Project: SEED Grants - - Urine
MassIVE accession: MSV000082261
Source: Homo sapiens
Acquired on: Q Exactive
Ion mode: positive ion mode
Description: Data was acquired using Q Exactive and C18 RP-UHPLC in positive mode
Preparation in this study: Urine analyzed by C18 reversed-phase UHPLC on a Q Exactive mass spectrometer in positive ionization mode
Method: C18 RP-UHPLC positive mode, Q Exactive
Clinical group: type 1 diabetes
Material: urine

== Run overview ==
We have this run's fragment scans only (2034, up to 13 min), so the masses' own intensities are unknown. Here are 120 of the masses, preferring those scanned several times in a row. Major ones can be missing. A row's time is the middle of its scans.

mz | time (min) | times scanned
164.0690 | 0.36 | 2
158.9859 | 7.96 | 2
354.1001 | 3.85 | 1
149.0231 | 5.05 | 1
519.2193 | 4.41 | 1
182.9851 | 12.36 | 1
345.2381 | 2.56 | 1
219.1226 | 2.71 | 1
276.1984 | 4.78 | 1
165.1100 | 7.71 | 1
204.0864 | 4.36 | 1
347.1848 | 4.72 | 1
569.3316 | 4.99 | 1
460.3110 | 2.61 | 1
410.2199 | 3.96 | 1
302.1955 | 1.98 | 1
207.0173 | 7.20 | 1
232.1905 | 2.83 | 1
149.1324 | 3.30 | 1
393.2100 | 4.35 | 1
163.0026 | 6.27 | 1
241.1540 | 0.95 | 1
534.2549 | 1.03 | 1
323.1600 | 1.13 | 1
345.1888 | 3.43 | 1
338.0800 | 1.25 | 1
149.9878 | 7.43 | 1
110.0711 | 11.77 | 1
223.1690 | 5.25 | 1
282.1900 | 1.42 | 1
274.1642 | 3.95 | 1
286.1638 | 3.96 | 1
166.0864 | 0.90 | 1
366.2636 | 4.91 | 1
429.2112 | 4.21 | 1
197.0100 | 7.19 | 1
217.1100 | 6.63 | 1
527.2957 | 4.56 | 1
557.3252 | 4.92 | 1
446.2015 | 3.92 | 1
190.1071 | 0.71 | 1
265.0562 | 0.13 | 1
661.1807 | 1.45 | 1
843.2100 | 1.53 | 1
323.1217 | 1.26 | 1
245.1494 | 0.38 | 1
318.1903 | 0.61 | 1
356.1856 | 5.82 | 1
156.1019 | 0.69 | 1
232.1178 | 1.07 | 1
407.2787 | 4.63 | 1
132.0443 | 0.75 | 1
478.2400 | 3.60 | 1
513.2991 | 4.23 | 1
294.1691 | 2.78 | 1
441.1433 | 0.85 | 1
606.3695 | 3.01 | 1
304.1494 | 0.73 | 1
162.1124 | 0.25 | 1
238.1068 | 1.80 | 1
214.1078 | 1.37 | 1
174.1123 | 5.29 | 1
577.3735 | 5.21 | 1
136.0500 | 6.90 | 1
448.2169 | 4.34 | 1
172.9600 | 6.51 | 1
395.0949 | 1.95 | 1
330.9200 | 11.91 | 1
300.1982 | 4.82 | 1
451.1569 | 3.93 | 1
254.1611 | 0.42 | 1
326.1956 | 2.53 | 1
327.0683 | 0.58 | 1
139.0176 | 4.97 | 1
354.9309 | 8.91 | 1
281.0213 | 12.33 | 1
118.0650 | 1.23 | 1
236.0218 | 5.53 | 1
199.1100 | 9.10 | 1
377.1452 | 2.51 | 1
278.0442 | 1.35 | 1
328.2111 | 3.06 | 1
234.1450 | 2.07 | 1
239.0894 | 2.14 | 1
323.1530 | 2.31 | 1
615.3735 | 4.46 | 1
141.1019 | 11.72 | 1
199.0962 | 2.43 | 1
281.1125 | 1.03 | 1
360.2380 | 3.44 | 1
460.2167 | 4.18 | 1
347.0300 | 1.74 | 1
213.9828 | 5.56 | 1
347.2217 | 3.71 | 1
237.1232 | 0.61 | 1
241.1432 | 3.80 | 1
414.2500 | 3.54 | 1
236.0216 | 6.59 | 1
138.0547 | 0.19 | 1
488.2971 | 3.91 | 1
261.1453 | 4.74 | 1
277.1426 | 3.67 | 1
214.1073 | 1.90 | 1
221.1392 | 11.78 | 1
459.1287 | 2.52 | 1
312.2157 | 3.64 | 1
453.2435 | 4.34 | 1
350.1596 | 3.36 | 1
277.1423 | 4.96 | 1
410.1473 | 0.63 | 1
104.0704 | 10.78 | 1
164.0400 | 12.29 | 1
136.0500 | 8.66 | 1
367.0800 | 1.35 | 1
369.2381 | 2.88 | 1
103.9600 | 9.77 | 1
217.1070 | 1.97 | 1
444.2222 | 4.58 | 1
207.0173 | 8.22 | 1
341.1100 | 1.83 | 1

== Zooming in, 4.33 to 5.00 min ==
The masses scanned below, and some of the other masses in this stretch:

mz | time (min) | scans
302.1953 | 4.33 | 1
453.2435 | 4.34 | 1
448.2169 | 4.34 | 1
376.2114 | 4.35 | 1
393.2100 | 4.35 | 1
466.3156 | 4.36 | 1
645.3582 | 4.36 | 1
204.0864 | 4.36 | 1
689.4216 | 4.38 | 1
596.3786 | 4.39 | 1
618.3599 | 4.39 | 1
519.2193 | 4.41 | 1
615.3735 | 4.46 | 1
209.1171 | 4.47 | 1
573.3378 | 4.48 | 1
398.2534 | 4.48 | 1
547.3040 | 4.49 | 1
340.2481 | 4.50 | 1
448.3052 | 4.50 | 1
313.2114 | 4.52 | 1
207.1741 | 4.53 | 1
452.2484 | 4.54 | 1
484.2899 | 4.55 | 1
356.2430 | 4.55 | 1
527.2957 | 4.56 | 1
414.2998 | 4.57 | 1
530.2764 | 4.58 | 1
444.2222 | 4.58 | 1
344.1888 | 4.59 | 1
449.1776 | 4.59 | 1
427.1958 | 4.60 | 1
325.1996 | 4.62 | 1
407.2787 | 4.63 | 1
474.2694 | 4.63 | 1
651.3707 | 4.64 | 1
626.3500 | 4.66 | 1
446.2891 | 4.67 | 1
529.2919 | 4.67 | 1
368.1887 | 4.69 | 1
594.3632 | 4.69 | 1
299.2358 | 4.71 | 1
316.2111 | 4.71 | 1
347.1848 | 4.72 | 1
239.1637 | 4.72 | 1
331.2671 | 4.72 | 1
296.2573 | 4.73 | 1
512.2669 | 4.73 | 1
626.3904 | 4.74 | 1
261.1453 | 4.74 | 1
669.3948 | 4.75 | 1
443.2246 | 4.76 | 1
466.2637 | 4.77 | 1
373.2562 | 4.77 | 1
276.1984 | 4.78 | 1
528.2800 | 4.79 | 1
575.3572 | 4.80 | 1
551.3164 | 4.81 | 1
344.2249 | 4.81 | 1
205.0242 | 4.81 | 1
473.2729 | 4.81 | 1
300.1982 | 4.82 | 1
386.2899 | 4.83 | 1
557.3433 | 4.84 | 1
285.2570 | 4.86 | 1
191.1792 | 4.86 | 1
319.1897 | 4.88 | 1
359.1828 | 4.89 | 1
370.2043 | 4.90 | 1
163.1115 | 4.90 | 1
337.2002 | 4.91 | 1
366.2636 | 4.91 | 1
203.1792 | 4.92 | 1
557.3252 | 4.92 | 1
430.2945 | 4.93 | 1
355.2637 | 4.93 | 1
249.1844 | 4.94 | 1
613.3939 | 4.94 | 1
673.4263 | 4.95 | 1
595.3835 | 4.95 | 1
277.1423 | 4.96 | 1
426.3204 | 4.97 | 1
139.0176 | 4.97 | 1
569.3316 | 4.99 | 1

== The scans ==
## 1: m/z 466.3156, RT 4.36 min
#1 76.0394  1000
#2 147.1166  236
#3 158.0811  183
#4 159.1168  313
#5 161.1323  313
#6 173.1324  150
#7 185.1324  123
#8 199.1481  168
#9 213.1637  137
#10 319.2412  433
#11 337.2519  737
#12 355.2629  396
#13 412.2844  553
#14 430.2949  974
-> Precursor loses 2 H2O to 430.2949, 3 H2O to 412.2844. [M+H]+ of C26H43NO6; best candidate, uncertain: glycohyocholic acid, CC(CCC(=O)NCC(=O)O)C1CCC2C3C(O)C(O)C4CC(O)CCC4(C)C3CCC12C. Confidence 0.69.
Candidates for C26H43NO6 [M+H]+, with the chance of each: glycohyocholic acid, CC(CCC(=O)NCC(=O)O)C1CCC2C3C(O)C(O)C4CC(O)CCC4(C)C3CCC12C (0.69); something else (0.31)

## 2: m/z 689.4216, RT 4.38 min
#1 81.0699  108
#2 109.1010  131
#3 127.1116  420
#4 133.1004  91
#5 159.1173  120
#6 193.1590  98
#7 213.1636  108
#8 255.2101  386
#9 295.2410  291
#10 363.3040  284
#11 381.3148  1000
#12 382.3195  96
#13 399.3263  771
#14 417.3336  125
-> Small ions: 159.1173 C12H15+, 127.1116 C8H15O+, 109.1010 C8H13+, 81.0699 C6H9+. Tentative formulas, best first: C37H62NaO10+ 0.22. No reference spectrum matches.

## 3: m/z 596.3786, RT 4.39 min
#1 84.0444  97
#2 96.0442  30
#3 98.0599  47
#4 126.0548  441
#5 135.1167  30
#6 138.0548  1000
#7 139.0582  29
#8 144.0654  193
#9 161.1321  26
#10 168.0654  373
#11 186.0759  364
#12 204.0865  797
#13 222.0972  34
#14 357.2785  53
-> Tentatively CC(=O)NC1C(OC2CC3C4CCC(C(C)CCC(=O)O)C4(C)CCC3C3(C)CCC(O)CC23)OC(CO)C(O)C1O or a related isomer (C32H53NO9, [M+H]+). Confidence 0.52. Likely class: Steroids and steroid derivatives.
Candidates for C32H53NO9 [M+H]+, with the chance of each: CC(=O)NC1C(OC2CC3C4CCC(C(C)CCC(=O)O)C4(C)CCC3C3(C)CCC(O)CC23)OC(CO)C(O)C1O (0.11); CC(=O)NC1C(OC2CCC3(C)C(C2)CC(O)C2C3CCC3(C)C(C(C)CCC(=O)O)CCC23)OC(CO)C(O)C1O (0.08); CC(=O)NC1C(OC2CC3CC(O)CCC3(C)C3CCC4(C)C(C(C)CCC(=O)O)CCC4C23)OC(CO)C(O)C1O (0.05); CC(=O)NC1C(OC2CCC3(C)C(CCC4C3CC(O)C3(C)C(C(C)CCC(=O)O)CCC43)C2)OC(CO)C(O)C1O (0.05); CC(=O)NC1C(OC2CCC3(C)C(C2)C(O)CC2C4CCC(C(C)CCC(=O)O)C4(C)CCC23)OC(CO)C(O)C1O (0.04); something else (0.67)

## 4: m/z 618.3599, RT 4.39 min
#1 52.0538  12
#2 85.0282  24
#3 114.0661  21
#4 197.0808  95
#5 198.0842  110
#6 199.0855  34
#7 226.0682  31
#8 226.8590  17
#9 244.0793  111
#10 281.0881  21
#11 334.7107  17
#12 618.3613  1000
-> Appears at about the same time as scan 3, and the two masses fit one molecule, C32H53NO9, as [M+H]+ there and [M+Na]+ here. That would make the ion C32H53NNaO9+.
Candidates for C32H53NO9 [M+Na]+, with the chance of each: CC(=O)NC1C(OC2CCC3(C)C(CCC4C3CC(O)C3(C)C(C(C)CCC(=O)O)CCC43)C2)OC(CO)C(O)C1O (0.12); CC(=O)NC1C(OC2CCC3(C)C(C2)CC(O)C2C3CCC3(C)C(C(C)CCC(=O)O)CCC23)OC(CO)C(O)C1O (0.11); CC(=O)NC1C(OC2CC3C4CCC(C(C)CCC(=O)O)C4(C)CCC3C3(C)CCC(O)CC23)OC(CO)C(O)C1O (0.08); CC(=O)NC1C(OC2CC3CC(O)CCC3(C)C3CCC4(C)C(C(C)CCC(=O)O)CCC4C23)OC(CO)C(O)C1O (0.07); CC(=O)NC1C(OC2CCC3(C)C(C2)C(O)CC2C4CCC(C(C)CCC(=O)O)C4(C)CCC23)OC(CO)C(O)C1O (0.05); something else (0.57)

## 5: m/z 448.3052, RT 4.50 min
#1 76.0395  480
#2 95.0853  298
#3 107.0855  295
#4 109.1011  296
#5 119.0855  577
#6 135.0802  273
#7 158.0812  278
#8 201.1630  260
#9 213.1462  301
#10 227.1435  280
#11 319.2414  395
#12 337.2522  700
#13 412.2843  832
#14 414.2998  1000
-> Precursor loses 2 H2O to 412.2843. The ion is C26H42NO5+. Confidence 1.00. Likely class: Steroids and steroid derivatives.

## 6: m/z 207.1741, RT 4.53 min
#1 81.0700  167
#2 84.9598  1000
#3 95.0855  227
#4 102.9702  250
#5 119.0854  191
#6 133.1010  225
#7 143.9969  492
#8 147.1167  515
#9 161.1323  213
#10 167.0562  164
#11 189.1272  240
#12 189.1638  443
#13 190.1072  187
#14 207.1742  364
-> Precursor loses H2O to 189.1638, C2H6O to 161.1323. Likely formula C14H22O ([M+H]+, ion C14H23O+).

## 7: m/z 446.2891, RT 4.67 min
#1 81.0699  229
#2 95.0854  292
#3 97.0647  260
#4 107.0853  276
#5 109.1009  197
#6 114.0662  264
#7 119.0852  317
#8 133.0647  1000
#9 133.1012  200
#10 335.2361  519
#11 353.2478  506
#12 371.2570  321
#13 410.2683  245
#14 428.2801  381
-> The ion is C26H40NO5+. Confidence 1.00. Likely class: Steroids and steroid derivatives.

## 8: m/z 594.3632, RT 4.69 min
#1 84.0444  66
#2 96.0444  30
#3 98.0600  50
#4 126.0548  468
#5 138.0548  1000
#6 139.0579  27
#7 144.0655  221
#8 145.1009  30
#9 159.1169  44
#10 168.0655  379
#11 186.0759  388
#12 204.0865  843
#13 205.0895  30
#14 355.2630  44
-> Tentatively CC(=O)NC1C(OC2C=C3CC(O)CCC3(C)C3CCC4(C)C(C(C)CCC(=O)O)CCC4C23)OC(CO)C(O)C1O or a related isomer (C32H51NO9, [M+H]+). Confidence 0.51. Likely class: Steroids and steroid derivatives.
Candidates, with the chance of each: CC(=O)NC1C(OC2C=C3CC(O)CCC3(C)C3CCC4(C)C(C(C)CCC(=O)O)CCC4C23)OC(CO)C(O)C1O as [M+H]+ (0.34); CC(=O)NC1C(OC2CCC3(C)C(C2)C(O)C(O)C2C4CCC(C(C)CCC(=O)O)C4(C)CCC23)OC(CO)C(O)C1O as [M+H-H2O]+ (0.08); something else (0.58)

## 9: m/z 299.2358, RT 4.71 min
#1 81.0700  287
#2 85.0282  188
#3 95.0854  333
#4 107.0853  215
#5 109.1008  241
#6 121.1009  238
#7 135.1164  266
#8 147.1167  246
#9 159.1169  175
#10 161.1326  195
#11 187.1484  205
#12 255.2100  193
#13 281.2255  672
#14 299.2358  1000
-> The ion is C21H31O+. Confidence 1.00. Likely class: Steroids and steroid derivatives.

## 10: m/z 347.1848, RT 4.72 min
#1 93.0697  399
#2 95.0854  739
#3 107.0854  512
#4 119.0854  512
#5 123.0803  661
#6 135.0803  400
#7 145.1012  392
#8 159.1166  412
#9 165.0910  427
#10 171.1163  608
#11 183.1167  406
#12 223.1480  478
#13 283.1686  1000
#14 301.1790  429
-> The ion is C20H27O5+. Confidence 1.00.

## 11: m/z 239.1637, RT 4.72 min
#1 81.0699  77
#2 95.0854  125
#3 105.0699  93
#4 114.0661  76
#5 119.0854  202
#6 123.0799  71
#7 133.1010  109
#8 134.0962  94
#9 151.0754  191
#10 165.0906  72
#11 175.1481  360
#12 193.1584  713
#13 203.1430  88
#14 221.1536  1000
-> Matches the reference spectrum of 3,4-Dimethyl-5-pentyl-2-furanpropanoic acid. Formula C14H22O3, ion [M+H]+, structure CCCCCc1oc(CCC(=O)O)c(C)c1C.

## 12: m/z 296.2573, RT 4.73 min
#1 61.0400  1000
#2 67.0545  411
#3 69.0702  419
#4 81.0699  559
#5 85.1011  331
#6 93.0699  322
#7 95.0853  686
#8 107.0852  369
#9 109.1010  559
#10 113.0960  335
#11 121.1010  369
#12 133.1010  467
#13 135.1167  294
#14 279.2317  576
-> Precursor loses NH3 to 279.2317. Likely formula C18H30O2 ([M+NH4]+, ion C18H34NO2+). Confidence 0.74.

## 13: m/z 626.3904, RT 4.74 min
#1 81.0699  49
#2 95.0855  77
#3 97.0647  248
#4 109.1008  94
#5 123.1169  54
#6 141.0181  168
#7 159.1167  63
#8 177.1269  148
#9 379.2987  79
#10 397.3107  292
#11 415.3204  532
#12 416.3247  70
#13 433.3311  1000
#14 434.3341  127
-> Likely formula C33H52O10 ([M+NH4]+, ion C33H56NO10+). Confidence 0.92.

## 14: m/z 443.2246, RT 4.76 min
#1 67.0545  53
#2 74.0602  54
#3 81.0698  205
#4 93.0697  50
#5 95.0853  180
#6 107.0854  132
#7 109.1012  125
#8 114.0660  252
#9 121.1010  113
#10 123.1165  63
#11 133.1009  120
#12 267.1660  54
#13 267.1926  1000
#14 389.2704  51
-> Likely formula C20H36O9 ([M+Na]+, ion C20H36NaO9+). Confidence 0.91. Likely class: Fatty Acyls. This ion alone may not settle the call.

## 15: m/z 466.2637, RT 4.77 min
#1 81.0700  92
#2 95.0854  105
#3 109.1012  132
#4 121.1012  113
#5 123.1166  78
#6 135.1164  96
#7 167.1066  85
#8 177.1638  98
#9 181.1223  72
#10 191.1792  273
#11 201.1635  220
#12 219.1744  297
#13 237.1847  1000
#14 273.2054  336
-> Likely formula C21H36O10 ([M+NH4]+, ion C21H40NO10+). Confidence 0.97.

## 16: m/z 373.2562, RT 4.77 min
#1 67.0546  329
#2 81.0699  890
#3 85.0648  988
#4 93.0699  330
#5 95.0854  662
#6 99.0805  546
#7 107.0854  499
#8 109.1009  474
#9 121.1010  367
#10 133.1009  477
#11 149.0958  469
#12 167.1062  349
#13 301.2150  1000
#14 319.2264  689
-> The ion is C20H37O6+. Confidence 0.93.

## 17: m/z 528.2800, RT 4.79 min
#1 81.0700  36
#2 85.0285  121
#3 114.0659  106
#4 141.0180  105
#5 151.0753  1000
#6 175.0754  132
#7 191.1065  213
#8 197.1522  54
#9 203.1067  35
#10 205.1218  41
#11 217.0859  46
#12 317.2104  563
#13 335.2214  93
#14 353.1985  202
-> Likely formula C26H38O10 ([M+NH4]+, ion C26H42NO10+). Confidence 0.95. Likely class: Organooxygen compounds.

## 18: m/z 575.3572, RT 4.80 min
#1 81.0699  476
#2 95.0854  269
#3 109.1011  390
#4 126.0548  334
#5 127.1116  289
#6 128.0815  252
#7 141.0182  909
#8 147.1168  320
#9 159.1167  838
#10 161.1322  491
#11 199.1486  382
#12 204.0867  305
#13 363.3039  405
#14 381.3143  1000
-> The ion is C33H51O8+. Confidence 0.99. Likely class: Steroids and steroid derivatives.

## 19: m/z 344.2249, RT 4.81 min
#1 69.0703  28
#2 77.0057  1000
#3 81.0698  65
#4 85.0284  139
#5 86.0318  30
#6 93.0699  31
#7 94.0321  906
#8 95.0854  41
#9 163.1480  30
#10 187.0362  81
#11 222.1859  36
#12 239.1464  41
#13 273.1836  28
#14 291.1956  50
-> The ion is C18H34NO3S+. Confidence 0.93.

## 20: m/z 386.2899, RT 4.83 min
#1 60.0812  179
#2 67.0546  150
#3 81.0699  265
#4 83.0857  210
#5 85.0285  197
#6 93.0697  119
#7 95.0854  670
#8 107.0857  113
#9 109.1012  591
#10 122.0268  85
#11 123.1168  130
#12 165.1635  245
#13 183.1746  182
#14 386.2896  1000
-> The ion is C21H40NO5+. Confidence 1.00.

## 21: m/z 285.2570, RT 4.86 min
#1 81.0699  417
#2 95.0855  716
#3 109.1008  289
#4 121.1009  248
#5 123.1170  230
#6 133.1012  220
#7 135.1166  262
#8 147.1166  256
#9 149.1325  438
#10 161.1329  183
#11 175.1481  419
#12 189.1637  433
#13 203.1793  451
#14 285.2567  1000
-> The ion is C21H33+. Confidence 1.00. Likely class: Steroids and steroid derivatives.
Candidates, with the chance of each: pregnanediol, CC(O)C1CCC2C3CCC4CC(O)CCC4(C)C3CCC12C as [M+H-2H2O]+ (0.46); 5alpha-pregnene-3beta-ol, C=CC1CCC2C3CCC4CC(O)CCC4(C)C3CCC12C as [M+H-H2O]+ (0.04); something else (0.50)

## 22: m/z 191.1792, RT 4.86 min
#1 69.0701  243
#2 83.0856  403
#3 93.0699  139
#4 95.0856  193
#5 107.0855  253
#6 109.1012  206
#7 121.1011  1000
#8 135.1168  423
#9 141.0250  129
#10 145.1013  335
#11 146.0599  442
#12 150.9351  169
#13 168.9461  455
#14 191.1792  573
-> Precursor loses C4H8 to 135.1168. Best ion formula, uncertain: C14H23+. Confidence 0.79.

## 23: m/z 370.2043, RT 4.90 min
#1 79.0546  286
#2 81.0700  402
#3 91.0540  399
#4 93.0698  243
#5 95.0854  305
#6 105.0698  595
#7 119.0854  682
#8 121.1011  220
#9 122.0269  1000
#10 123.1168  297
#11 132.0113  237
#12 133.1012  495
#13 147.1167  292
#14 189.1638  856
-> Likely formula C19H31NO4S ([M+H]+, ion C19H32NO4S+). Confidence 0.91.
Candidates for C19H31NO4S [M+H]+, with the chance of each: CCCCCCCC=CC=CC=CC(CC(=O)O)SCC(N)C(=O)O (in silico) (0.14); something else (0.86)

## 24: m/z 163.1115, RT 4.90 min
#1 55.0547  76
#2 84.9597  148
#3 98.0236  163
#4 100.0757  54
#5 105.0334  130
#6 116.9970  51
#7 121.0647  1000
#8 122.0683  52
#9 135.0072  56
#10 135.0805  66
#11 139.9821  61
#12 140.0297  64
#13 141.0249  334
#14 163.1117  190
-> The ion is C11H15O+. Confidence 1.00.

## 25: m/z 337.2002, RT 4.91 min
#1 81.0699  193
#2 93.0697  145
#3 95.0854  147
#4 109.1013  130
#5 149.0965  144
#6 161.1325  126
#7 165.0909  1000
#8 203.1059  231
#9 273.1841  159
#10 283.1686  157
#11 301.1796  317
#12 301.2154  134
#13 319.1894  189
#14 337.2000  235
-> The ion is C19H29O5+. Confidence 0.99.

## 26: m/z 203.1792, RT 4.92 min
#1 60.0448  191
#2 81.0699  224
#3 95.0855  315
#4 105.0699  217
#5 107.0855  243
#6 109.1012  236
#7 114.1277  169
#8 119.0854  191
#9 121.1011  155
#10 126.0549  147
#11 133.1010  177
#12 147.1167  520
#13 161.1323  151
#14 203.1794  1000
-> The ion is C15H23+. Confidence 1.00.

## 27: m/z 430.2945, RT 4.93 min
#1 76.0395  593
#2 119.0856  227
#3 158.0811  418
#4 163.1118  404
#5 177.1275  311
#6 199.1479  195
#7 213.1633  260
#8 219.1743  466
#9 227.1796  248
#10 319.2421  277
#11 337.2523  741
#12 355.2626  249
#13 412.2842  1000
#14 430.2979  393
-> The ion is C26H40NO4+. Confidence 1.00. Likely class: Steroids and steroid derivatives.

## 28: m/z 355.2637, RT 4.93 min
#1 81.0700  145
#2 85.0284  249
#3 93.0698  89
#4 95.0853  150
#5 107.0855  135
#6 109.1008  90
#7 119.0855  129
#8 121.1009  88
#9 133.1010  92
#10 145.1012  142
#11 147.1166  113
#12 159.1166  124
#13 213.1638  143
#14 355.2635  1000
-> The ion is C24H35O2+. Confidence 1.00. Likely class: Steroids and steroid derivatives. Possibly formed in the source.

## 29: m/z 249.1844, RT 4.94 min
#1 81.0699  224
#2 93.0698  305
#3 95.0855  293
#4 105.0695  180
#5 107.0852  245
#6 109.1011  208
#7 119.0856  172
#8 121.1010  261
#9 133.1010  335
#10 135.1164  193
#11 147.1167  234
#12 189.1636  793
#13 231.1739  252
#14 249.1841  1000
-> The ion is C16H25O2+. Confidence 1.00.

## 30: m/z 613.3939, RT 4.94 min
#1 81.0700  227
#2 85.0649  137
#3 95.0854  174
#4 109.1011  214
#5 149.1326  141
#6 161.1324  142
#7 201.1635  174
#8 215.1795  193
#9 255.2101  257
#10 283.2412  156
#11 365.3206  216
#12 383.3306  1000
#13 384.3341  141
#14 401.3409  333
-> Likely formula C33H56O10 ([M+H]+, ion C33H57O10+). Confidence 0.92. Likely class: Steroids and steroid derivatives.

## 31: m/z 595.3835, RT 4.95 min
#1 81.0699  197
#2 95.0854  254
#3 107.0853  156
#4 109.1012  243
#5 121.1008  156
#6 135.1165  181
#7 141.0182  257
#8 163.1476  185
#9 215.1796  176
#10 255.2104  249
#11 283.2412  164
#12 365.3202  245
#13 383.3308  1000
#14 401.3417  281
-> Comes out with scan 30, and together they fit one molecule, C33H56O10, as [M+H]+ there and [M+H-H2O]+ here. So this ion is probably C33H55O9+.

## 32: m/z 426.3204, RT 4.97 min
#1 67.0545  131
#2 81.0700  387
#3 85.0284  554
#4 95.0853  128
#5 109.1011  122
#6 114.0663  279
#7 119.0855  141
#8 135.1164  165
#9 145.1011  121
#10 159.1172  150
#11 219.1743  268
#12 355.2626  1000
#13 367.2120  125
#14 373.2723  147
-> [M+H]+ of CAR 17:2;O, C24H43NO5 (rule-based lipid annotation).

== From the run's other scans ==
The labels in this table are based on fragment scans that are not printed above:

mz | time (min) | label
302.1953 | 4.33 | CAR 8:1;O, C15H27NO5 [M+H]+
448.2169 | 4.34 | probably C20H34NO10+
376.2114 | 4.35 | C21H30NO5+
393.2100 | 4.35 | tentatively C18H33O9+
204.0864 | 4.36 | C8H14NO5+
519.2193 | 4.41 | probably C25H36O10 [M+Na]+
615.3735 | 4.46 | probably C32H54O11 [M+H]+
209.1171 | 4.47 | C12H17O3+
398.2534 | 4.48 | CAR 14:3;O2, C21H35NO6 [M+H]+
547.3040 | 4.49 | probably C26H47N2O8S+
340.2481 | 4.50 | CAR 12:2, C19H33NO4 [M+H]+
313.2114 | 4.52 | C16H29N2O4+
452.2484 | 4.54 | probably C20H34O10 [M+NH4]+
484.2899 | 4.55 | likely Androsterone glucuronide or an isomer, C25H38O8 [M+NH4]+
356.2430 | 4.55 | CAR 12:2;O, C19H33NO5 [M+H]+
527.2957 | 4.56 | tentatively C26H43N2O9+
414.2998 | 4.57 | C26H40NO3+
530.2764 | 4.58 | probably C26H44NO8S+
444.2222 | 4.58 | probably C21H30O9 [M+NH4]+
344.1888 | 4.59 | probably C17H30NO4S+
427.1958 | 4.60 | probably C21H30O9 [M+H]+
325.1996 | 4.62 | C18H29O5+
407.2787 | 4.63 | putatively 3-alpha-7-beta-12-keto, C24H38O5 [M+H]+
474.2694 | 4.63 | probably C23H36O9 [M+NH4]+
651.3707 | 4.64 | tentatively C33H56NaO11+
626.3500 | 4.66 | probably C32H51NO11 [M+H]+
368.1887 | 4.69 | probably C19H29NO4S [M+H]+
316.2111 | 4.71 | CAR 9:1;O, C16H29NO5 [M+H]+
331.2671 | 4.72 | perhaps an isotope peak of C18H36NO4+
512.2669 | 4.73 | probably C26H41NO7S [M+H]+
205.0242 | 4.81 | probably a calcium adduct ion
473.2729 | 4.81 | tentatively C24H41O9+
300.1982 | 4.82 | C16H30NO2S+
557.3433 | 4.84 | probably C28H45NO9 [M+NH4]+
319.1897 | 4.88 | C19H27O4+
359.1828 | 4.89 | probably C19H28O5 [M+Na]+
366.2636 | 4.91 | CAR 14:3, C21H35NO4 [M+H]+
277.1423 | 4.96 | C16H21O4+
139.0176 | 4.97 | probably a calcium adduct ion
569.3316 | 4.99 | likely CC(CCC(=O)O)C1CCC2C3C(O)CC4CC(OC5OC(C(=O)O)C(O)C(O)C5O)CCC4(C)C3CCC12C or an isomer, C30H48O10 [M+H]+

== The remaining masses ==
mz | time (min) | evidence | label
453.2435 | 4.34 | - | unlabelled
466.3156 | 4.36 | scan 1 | tentatively glycohyocholic acid, C26H43NO6 [M+H]+
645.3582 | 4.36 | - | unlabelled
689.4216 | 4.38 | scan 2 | unlabelled
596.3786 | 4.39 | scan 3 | tentatively CC(=O)NC1C(OC2CC3C4CCC(C(C)CCC(=O)O)C4(C)CCC3C3(C)CCC(O)CC23)OC(CO)C(O)C1O or an isomer, C32H53NO9 [M+H]+
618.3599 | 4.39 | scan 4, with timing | probably [M+Na]+ of the molecule that gives 596.3786 (C32H53NO9)
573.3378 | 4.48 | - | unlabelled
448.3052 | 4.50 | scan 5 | C26H42NO5+
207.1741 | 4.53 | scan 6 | probably C14H22O [M+H]+
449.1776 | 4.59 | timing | probably [M+Na]+ of the molecule that gives 427.1958 (C21H30O9)
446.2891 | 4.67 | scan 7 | C26H40NO5+
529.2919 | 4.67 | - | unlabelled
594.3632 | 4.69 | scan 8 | tentatively CC(=O)NC1C(OC2C=C3CC(O)CCC3(C)C3CCC4(C)C(C(C)CCC(=O)O)CCC4C23)OC(CO)C(O)C1O or an isomer, C32H51NO9 [M+H]+
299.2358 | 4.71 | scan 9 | C21H31O+
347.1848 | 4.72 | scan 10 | C20H27O5+
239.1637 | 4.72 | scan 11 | putatively 3,4-Dimethyl-5-pentyl-2-furanpropanoic acid, C14H22O3 [M+H]+
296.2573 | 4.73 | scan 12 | probably C18H30O2 [M+NH4]+
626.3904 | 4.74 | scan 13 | probably C33H52O10 [M+NH4]+
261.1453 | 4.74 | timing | probably [M+Na]+ of the molecule that gives 239.1637 (putatively 3,4-Dimethyl-5-pentyl-2-furanpropanoic acid)
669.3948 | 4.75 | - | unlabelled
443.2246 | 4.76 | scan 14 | probably C20H36O9 [M+Na]+
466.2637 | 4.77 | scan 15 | probably C21H36O10 [M+NH4]+
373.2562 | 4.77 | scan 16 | C20H37O6+
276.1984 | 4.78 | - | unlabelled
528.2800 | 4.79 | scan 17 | probably C26H38O10 [M+NH4]+
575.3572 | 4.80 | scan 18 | C33H51O8+
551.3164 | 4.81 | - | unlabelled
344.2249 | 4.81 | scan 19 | C18H34NO3S+
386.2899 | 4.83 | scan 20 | C21H40NO5+
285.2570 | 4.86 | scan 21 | C21H33+
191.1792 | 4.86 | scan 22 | tentatively C14H23+
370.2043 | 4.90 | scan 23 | probably C19H31NO4S [M+H]+
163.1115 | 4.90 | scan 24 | C11H15O+
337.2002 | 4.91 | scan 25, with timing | probably [M+H]+ of the molecule that gives 359.1828 (C19H28O5)
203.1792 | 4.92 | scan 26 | C15H23+
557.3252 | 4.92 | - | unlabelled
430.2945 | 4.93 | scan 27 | C26H40NO4+
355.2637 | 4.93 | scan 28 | C24H35O2+
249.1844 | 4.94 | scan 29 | C16H25O2+
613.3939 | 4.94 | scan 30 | probably C33H56O10 [M+H]+
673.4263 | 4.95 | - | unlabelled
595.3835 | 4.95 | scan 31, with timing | probably [M+H-H2O]+ of the molecule that gives 613.3939 (C33H56O10)
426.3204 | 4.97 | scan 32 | CAR 17:2;O, C24H43NO5 [M+H]+

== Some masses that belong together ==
- At 4.39 min, 2 masses probably come from one molecule, tentatively CC(=O)NC1C(OC2CC3C4CCC(C(C)CCC(=O)O)C4(C)CCC3C3(C)CCC(O)CC23)OC(CO)C(O)C1O or an isomer (C32H53NO9): 596.3786 [M+H]+ and 618.3599 [M+Na]+.
- At 4.60 min, 2 masses probably come from one molecule, C21H30O9: 427.1958 [M+H]+ and 449.1776 [M+Na]+.
- At 4.72 min, 2 masses probably come from one molecule, putatively 3,4-Dimethyl-5-pentyl-2-furanpropanoic acid (C14H22O3): 239.1637 [M+H]+ and 261.1453 [M+Na]+.
- At 4.89 min, 2 masses probably come from one molecule, C19H28O5: 359.1828 [M+Na]+ and 337.2002 [M+H]+.
- At 4.94 min, 2 masses probably come from one molecule, C33H56O10: 613.3939 [M+H]+ and 595.3835 [M+H-H2O]+.